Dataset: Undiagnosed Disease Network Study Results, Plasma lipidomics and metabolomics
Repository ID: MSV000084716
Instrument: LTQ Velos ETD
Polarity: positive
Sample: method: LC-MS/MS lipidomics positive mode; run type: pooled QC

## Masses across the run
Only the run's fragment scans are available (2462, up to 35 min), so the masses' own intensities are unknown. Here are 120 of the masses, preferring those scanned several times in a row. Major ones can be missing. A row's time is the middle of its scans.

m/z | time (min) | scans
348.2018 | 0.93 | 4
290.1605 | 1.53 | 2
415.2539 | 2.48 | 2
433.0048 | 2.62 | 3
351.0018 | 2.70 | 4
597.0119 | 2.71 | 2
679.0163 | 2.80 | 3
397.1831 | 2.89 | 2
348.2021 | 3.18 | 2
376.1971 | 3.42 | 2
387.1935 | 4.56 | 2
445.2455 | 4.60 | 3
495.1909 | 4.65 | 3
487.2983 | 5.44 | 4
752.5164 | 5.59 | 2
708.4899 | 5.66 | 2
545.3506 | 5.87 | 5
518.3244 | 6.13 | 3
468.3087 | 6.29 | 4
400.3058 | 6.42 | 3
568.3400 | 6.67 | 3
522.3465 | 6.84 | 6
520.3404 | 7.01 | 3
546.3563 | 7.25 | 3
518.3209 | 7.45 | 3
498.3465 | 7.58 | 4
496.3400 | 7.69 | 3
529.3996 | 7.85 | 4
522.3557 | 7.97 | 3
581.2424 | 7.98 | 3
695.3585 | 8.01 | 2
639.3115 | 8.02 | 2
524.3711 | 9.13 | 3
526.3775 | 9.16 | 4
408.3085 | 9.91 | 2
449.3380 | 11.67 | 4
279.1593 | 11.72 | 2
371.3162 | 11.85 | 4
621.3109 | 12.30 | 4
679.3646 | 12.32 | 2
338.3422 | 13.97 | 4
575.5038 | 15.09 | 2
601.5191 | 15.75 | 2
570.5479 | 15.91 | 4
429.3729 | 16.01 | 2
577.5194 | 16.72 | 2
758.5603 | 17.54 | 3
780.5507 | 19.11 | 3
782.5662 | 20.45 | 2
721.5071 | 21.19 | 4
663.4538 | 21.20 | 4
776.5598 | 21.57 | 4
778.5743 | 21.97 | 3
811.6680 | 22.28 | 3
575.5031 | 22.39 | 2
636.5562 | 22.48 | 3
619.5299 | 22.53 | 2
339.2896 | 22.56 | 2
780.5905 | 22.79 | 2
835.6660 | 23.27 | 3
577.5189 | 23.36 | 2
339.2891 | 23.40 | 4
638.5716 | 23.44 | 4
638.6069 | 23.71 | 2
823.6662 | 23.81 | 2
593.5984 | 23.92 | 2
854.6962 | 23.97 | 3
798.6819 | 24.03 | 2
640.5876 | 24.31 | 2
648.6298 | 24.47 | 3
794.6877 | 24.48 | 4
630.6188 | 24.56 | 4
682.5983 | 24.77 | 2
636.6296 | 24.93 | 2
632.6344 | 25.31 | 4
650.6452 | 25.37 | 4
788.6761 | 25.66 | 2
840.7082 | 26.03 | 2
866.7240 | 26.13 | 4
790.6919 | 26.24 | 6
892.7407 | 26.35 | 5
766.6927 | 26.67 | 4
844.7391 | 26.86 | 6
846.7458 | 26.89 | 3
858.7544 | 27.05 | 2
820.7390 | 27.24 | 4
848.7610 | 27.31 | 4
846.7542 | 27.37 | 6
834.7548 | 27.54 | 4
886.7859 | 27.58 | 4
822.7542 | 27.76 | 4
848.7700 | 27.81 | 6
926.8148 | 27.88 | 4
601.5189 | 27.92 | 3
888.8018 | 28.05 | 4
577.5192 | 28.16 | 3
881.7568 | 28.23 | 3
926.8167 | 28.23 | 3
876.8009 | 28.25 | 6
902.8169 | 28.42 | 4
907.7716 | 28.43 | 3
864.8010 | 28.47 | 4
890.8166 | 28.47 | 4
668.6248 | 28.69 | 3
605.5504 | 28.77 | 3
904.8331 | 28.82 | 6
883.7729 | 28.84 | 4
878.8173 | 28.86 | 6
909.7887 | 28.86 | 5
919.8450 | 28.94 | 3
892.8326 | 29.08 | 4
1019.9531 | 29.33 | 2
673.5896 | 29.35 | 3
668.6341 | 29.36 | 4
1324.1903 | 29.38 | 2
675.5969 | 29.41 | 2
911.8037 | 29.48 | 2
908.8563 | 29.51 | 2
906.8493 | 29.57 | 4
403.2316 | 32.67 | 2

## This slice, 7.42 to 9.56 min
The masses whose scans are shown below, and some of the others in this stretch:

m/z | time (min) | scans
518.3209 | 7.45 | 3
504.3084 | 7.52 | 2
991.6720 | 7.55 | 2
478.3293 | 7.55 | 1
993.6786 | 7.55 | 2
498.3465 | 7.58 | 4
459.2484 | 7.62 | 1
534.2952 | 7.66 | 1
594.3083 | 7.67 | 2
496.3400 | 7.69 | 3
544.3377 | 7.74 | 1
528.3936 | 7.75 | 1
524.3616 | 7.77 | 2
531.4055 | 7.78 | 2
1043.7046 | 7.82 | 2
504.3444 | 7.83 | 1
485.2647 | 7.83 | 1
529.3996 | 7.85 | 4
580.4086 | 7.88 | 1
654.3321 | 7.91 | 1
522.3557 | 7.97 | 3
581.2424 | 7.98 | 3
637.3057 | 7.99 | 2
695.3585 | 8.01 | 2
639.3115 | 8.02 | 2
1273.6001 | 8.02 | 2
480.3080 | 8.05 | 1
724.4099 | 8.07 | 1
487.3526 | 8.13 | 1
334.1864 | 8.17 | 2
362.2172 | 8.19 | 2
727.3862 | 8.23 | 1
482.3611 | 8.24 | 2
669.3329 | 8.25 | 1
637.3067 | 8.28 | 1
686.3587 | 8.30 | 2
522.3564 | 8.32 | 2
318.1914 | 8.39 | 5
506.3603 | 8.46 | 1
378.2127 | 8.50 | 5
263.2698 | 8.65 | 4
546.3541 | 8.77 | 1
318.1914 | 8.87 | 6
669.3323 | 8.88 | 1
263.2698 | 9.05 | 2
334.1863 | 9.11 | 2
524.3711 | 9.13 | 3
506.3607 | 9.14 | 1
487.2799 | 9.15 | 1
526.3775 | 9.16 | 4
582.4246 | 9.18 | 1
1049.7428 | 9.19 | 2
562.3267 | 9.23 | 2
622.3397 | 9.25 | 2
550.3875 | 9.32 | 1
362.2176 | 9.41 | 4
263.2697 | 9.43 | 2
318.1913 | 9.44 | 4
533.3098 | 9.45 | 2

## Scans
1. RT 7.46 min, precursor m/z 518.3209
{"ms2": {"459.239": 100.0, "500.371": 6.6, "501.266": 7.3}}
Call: The ion is C24H50NNaO7P+. A better scan would help confirm this.

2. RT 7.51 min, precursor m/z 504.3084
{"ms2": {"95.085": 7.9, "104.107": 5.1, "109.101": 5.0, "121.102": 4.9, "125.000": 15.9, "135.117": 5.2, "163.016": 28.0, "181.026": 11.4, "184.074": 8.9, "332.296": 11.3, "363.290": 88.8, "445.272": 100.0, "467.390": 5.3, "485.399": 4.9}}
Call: The ion is C25H47NO7P+. Class: Glycerophospholipids.
Annotated peaks: 95.085: C7H11+; 104.107: C5H14NO+; 109.101: C8H13+; 121.102: C9H13+; 125.000: C2H6O4P+; 135.117: C10H15+; 163.016: C5H8O4P+; 181.026: C5H10O5P+; 184.074: C5H15NO4P+; 332.296: C22H38NO+ loss of C3H9O6P; 363.290: C23H39O3+ loss of C2H8NO4P; 445.272: C23H42O6P+ loss of C2H5NO

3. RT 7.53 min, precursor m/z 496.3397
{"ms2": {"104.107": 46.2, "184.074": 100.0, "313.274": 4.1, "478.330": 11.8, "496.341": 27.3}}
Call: Fragments are those of a lysophosphatidylcholine. Mass fits LPC 16:0, C24H50NO7P, as [M+H]+.
Annotated peaks: 104.107: C5H14NO+; 184.074: C5H15NO4P+; 313.274: C19H37O3+ loss of C5H14NO4P; 478.330: C24H49NO6P+ loss of H2O; 496.341: C24H51NO7P+ precursor

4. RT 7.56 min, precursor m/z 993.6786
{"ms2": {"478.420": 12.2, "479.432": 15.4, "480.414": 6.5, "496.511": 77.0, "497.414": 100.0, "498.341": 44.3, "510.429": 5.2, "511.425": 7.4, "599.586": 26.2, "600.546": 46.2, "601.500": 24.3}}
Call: Best ion formula, uncertain: C48H101N2O14P2+. The selected precursor is its M+2 isotope peak.

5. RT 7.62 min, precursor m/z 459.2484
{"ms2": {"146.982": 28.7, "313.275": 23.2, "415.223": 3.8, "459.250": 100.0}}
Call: Tentatively C=COP(=O)(O)OCC(O)COC(=O)CCCCCCCCCCCCCCC or a related isomer (C21H41O7P, [M+Na]+). Class: Glycerophospholipids.
Annotated peaks: 146.982: C2H5NaO4P+; 313.275: C19H37O3+ loss of C2H4NaO4P; 459.250: C21H41NaO7P+ precursor
Chance of each structure for C21H41O7P [M+Na]+: C=COP(=O)(O)OCC(O)COC(=O)CCCCCCCCCCCCCCC: 25%; CCCCCCCCCCCCCCCC(=O)OCC(O)COP1(=O)OCCO1 (in silico): 10%; none of these: 65%

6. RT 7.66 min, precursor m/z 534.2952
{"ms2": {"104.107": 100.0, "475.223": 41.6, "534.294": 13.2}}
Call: Elutes with scan 3, and the two masses fit one molecule, C24H50NO7P, as [M+H]+ there and [M+K]+ here. A weak lead: LPC 16:0, C24H50NO7P, [M+K]+.
Annotated peaks: 104.107: C5H14NO+; 475.223: C21H41KO7P+ loss of C3H9N; 534.294: C24H50KNO7P+ precursor

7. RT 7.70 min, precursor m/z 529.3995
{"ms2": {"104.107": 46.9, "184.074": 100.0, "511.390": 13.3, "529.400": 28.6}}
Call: Losses from the precursor: H2O to 511.390. Tentative formulas, best first: C32H53N2O4+, score 0.76; C25H58N2O7P+, score 0.22. If right, neutral C32H52N2O4, [M+H]+. If C32H53N2O4+: peaks explained: 511.390 C32H51N2O3+, 104.107 C5H14NO+.

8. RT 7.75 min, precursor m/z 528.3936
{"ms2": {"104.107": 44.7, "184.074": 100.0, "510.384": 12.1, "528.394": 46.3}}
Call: Losses from the precursor: H2O to 510.384. Fragments with one fitting formula: 104.107 C5H14NO+.

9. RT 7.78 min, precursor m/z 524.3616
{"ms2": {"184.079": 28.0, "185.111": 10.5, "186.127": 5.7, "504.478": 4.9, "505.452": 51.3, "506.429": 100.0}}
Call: Best ion formula, uncertain: C26H53NO7P+. The selected precursor is its M+2 isotope peak.

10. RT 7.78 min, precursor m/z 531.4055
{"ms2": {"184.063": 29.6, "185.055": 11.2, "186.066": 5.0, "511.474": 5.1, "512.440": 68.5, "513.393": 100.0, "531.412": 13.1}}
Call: Best ion formula, uncertain: C33H55O5+. A better scan would help confirm this.

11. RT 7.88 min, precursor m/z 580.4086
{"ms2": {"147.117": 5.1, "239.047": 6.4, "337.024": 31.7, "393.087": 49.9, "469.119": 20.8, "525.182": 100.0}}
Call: Best ion formula, uncertain: C28H59N3O7P+. A better scan would help confirm this. Much of the strong signal is not assigned to this ion.

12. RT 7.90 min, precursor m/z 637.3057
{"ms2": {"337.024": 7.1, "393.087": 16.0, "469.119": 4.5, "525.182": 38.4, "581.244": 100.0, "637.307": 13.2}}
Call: Best ion formula, uncertain: C33H51O8P2+. This ion alone may not settle the call.
Annotated peaks: 337.024: C11H15O8P2+; 393.087: C15H23O8P2+; 469.119: C21H27O8P2+ loss of C12H24; 525.182: C25H35O8P2+ loss of C8H16; 581.244: C29H43O8P2+ loss of C4H8; 637.307: C33H51O8P2+ precursor

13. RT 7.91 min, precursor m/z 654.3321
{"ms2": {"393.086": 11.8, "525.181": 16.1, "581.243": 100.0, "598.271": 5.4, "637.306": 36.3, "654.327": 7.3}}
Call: Best ion formula, uncertain: C33H54NO8P2+.
Annotated peaks: 393.086: C15H23O8P2+; 525.181: C25H35O8P2+ loss of C8H19N; 581.243: C29H43O8P2+ loss of C4H11N; 598.271: C29H46NO8P2+ loss of C4H8; 637.306: C33H51O8P2+ loss of NH3; 654.327: C33H54NO8P2+ precursor
Chance of each structure for C33H50O8P2 [M+NH4]+: CC(C)(C)c1ccc(OP2(=O)OCC3(CO2)COP(=O)(Oc2ccc(C(C)(C)C)cc2C(C)(C)C)OC3)c(C(C)(C)C)c1: 33%; none of these: 67%

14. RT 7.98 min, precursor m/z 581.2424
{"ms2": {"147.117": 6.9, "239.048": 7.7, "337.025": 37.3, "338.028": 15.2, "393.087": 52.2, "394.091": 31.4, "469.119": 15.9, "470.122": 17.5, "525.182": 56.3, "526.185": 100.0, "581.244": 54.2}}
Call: Losses from the precursor: C4H8 to 525.182. Fragments with one fitting formula: 147.117 C11H15+.

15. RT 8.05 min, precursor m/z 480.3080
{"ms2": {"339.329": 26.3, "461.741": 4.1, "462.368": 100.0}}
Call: The ion is C23H47NO7P+. A better scan would help confirm this. Much of the strong signal is not assigned to this ion.

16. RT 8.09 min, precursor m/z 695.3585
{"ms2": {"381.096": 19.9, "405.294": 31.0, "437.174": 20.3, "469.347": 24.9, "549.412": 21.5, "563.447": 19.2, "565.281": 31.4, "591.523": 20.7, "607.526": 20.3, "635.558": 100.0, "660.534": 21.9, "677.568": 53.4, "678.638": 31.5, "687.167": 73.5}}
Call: Best ion formula, uncertain: C35H57N2O8P2+. This ion alone may not settle the call.

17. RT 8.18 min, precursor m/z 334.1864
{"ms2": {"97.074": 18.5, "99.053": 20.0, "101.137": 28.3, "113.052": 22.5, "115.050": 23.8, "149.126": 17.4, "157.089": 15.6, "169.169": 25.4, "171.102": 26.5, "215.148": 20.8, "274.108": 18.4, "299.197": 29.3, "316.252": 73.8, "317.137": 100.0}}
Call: Fragments with one fitting formula: 171.102 C9H15O3+, 169.169 C10H21N2+, 115.050 C4H7N2O2+.

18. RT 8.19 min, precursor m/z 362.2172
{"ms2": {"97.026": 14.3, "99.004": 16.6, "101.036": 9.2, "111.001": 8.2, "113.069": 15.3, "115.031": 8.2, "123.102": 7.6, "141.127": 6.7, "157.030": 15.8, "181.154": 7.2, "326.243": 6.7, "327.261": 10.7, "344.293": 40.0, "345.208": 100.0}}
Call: The ion is C17H32NO7+. A better scan would help confirm this.

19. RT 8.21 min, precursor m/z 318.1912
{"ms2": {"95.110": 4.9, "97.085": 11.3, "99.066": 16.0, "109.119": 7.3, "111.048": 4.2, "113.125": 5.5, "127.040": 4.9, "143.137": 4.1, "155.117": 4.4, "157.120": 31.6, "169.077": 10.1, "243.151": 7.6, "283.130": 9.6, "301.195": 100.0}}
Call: The ion is C15H28NO6+. A better scan would help confirm this. Much of the strong signal is not assigned to this ion.

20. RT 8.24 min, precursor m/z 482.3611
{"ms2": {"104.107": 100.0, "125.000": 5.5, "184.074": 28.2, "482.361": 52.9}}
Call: Probably LPC O-16:0, C24H52NO6P, as [M+H]+.
Annotated peaks: 104.107: C5H14NO+; 125.000: C2H6O4P+; 184.074: C5H15NO4P+; 482.361: C24H53NO6P+ precursor

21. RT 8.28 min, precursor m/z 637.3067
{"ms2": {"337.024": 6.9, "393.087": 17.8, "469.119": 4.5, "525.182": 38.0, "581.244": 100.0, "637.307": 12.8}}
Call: Losses from the precursor: C4H8 to 581.244. Tentative formulas, best first: C29H49O15+, score 0.89. If right, neutral C29H48O15, [M+H]+. If C29H49O15+: fragment formulas: 581.244 C25H41O15+, 525.182 C21H33O15+, 469.119 C17H25O15+, 393.087 C11H21O15+.

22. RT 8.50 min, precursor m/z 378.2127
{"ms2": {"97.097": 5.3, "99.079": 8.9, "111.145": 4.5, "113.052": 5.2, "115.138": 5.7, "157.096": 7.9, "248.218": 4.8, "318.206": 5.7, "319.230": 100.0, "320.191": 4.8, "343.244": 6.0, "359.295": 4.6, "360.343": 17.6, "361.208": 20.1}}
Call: Best ion formula, uncertain: C17H32NO8+. A better scan would help confirm this.

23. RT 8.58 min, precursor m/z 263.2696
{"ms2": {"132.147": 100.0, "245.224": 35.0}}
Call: Best ion formula, uncertain: C14H35N2O2+. A better scan would help confirm this. Much of the strong signal is not assigned to this ion.

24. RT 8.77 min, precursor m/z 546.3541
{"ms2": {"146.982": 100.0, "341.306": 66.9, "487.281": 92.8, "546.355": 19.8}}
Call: Probably LPC 18:0, C26H54NO7P, as [M+Na]+.
Annotated peaks: 146.982: C2H5NaO4P+; 341.306: C21H41O3+; 487.281: C23H45NaO7P+ loss of C3H9N; 546.355: C26H54NNaO7P+ precursor

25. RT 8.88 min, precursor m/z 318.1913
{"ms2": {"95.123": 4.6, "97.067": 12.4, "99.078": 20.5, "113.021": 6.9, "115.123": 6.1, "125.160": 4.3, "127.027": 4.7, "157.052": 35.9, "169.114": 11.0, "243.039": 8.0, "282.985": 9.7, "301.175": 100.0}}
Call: The ion is C15H28NO6+. A better scan would help confirm this. Much of the strong signal is not assigned to this ion.

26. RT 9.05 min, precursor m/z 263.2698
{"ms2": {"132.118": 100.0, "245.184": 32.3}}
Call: Best ion formula, uncertain: C14H35N2O2+. A better scan would help confirm this. Much of the strong signal is not assigned to this ion.

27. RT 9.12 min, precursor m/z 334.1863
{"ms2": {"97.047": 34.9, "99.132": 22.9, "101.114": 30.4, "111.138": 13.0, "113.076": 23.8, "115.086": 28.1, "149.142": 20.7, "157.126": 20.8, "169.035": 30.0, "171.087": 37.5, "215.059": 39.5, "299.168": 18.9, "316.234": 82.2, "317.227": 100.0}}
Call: Fragments with one fitting formula: 171.087 C6H11N4O2+, 115.086 C5H11N2O+.

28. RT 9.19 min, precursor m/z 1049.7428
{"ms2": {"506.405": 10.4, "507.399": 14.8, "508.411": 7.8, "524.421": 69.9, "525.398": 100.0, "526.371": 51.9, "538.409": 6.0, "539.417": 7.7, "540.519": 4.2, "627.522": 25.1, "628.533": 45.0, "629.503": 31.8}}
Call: Best ion formula, uncertain: C52H109N2O14P2+. The selected precursor is its M+2 isotope peak.

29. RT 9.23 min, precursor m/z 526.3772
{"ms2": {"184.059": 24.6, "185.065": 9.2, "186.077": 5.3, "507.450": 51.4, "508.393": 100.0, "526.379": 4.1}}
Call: Best ion formula, uncertain: C26H55NO7P+. The selected precursor is its M+2 isotope peak.

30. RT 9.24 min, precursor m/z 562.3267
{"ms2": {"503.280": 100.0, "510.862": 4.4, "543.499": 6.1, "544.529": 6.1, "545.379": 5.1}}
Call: A weak lead: LPC 18:0, C26H54NO7P, [M+K]+. A better scan would help confirm this.

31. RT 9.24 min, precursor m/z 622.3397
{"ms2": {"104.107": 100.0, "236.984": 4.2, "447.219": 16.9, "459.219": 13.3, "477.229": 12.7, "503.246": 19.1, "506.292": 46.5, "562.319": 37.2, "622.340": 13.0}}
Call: Losses from the precursor: C2H4O2 to 562.319. Fragments with one fitting formula: 104.107 C5H14NO+.

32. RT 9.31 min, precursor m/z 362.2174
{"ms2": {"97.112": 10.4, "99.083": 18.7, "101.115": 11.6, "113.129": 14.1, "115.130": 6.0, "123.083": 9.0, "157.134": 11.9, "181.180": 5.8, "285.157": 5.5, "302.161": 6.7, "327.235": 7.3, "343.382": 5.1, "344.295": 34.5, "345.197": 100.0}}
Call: The ion is C17H32NO7+. A better scan would help confirm this.

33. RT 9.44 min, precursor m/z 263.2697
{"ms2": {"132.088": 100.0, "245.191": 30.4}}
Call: Best ion formula, uncertain: C14H35N2O2+. A better scan would help confirm this. Much of the strong signal is not assigned to this ion.

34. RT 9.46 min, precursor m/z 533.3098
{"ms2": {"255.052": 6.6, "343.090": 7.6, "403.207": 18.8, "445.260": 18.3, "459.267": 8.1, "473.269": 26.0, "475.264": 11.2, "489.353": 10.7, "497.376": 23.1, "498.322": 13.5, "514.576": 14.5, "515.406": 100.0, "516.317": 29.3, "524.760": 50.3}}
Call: Best ion formula, uncertain: C28H46NaO8+. A better scan would help confirm this.

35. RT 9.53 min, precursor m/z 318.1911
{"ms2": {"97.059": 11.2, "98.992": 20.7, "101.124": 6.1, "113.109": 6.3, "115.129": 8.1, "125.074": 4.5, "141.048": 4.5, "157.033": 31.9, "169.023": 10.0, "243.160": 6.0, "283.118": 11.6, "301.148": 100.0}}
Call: The ion is C15H28NO6+. A better scan would help confirm this. Much of the strong signal is not assigned to this ion.

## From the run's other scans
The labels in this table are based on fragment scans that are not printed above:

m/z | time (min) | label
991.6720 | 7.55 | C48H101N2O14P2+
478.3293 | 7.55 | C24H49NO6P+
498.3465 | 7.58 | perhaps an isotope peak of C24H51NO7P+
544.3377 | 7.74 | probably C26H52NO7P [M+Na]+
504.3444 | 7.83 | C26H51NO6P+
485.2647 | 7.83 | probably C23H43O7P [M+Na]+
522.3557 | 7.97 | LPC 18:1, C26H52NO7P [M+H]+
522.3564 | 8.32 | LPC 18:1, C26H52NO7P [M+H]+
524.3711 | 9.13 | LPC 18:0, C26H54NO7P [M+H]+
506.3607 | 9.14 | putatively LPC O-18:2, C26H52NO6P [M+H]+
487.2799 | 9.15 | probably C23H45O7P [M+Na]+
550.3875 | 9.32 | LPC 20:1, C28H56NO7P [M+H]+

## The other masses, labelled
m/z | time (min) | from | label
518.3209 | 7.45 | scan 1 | probably C24H50NNaO7P+
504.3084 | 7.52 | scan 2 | C25H47NO7P+
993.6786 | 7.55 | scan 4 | perhaps an isotope peak of C48H101N2O14P2+
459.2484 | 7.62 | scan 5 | tentatively C=COP(=O)(O)OCC(O)COC(=O)CCCCCCCCCCCCCCC or an isomer, C21H41O7P [M+Na]+
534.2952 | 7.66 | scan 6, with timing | probably [M+K]+ of the molecule that gives 496.3400 (LPC 16:0)
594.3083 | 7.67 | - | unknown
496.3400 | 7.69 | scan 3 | LPC 16:0, C24H50NO7P [M+H]+
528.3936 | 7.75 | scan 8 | unknown
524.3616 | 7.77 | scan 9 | perhaps an isotope peak of C26H53NO7P+
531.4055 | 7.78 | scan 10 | tentatively C33H55O5+
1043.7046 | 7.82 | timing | probably [2M+H]+ of the molecule that gives 544.3377 (C26H52NO7P)
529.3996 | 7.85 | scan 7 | unknown
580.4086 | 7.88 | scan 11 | tentatively C28H59N3O7P+ (the spectrum may be mixed)
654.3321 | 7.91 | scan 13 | tentatively C33H54NO8P2+
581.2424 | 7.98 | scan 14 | unknown
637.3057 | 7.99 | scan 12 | tentatively C33H51O8P2+
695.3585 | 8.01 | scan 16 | tentatively C35H57N2O8P2+
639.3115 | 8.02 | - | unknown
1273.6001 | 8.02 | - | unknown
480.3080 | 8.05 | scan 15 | probably C23H47NO7P+ (the spectrum may be mixed)
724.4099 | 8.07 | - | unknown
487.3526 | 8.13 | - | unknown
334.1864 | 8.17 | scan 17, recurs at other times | unknown (perhaps background, or a peak's tail)
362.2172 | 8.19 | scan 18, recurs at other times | probably C17H32NO7+ (perhaps background, or a peak's tail)
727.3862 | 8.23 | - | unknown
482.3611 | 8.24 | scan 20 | likely LPC O-16:0, C24H52NO6P [M+H]+
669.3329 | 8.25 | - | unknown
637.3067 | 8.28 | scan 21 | unknown
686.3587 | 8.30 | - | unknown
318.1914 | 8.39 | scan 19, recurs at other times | probably C15H28NO6+ (the spectrum may be mixed) (perhaps background, or a peak's tail)
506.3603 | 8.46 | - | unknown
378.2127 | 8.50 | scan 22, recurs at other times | tentatively C17H32NO8+ (perhaps background, or a peak's tail)
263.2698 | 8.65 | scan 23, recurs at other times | tentatively C14H35N2O2+ (the spectrum may be mixed) (perhaps background, or a peak's tail)
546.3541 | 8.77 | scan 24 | likely LPC 18:0, C26H54NO7P [M+Na]+
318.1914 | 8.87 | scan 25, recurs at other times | probably C15H28NO6+ (the spectrum may be mixed) (perhaps background, or a peak's tail)
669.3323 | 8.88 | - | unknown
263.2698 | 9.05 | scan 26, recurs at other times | tentatively C14H35N2O2+ (the spectrum may be mixed) (perhaps background, or a peak's tail)
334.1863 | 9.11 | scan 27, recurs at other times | unknown (perhaps background, or a peak's tail)
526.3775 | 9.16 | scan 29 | perhaps an isotope peak of C26H55NO7P+
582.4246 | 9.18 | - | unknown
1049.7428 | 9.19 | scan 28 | perhaps an isotope peak of C52H109N2O14P2+
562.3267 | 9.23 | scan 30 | tentatively LPC 18:0, C26H54NO7P [M+K]+
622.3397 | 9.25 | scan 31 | unknown
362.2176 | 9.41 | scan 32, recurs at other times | probably C17H32NO7+ (perhaps background, or a peak's tail)
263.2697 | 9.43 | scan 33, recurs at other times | tentatively C14H35N2O2+ (the spectrum may be mixed) (perhaps background, or a peak's tail)
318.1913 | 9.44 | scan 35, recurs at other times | probably C15H28NO6+ (the spectrum may be mixed) (perhaps background, or a peak's tail)
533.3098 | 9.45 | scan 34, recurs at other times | tentatively C28H46NaO8+ (perhaps background, or a peak's tail)

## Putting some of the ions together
- At 7.69 min, 2 masses probably come from one molecule, LPC 16:0 (C24H50NO7P): 496.3400 [M+H]+ and 534.2952 [M+K]+.
- At 7.74 min, 2 masses probably come from one molecule, C26H52NO7P: 544.3377 [M+Na]+ and 1043.7046 [2M+H]+.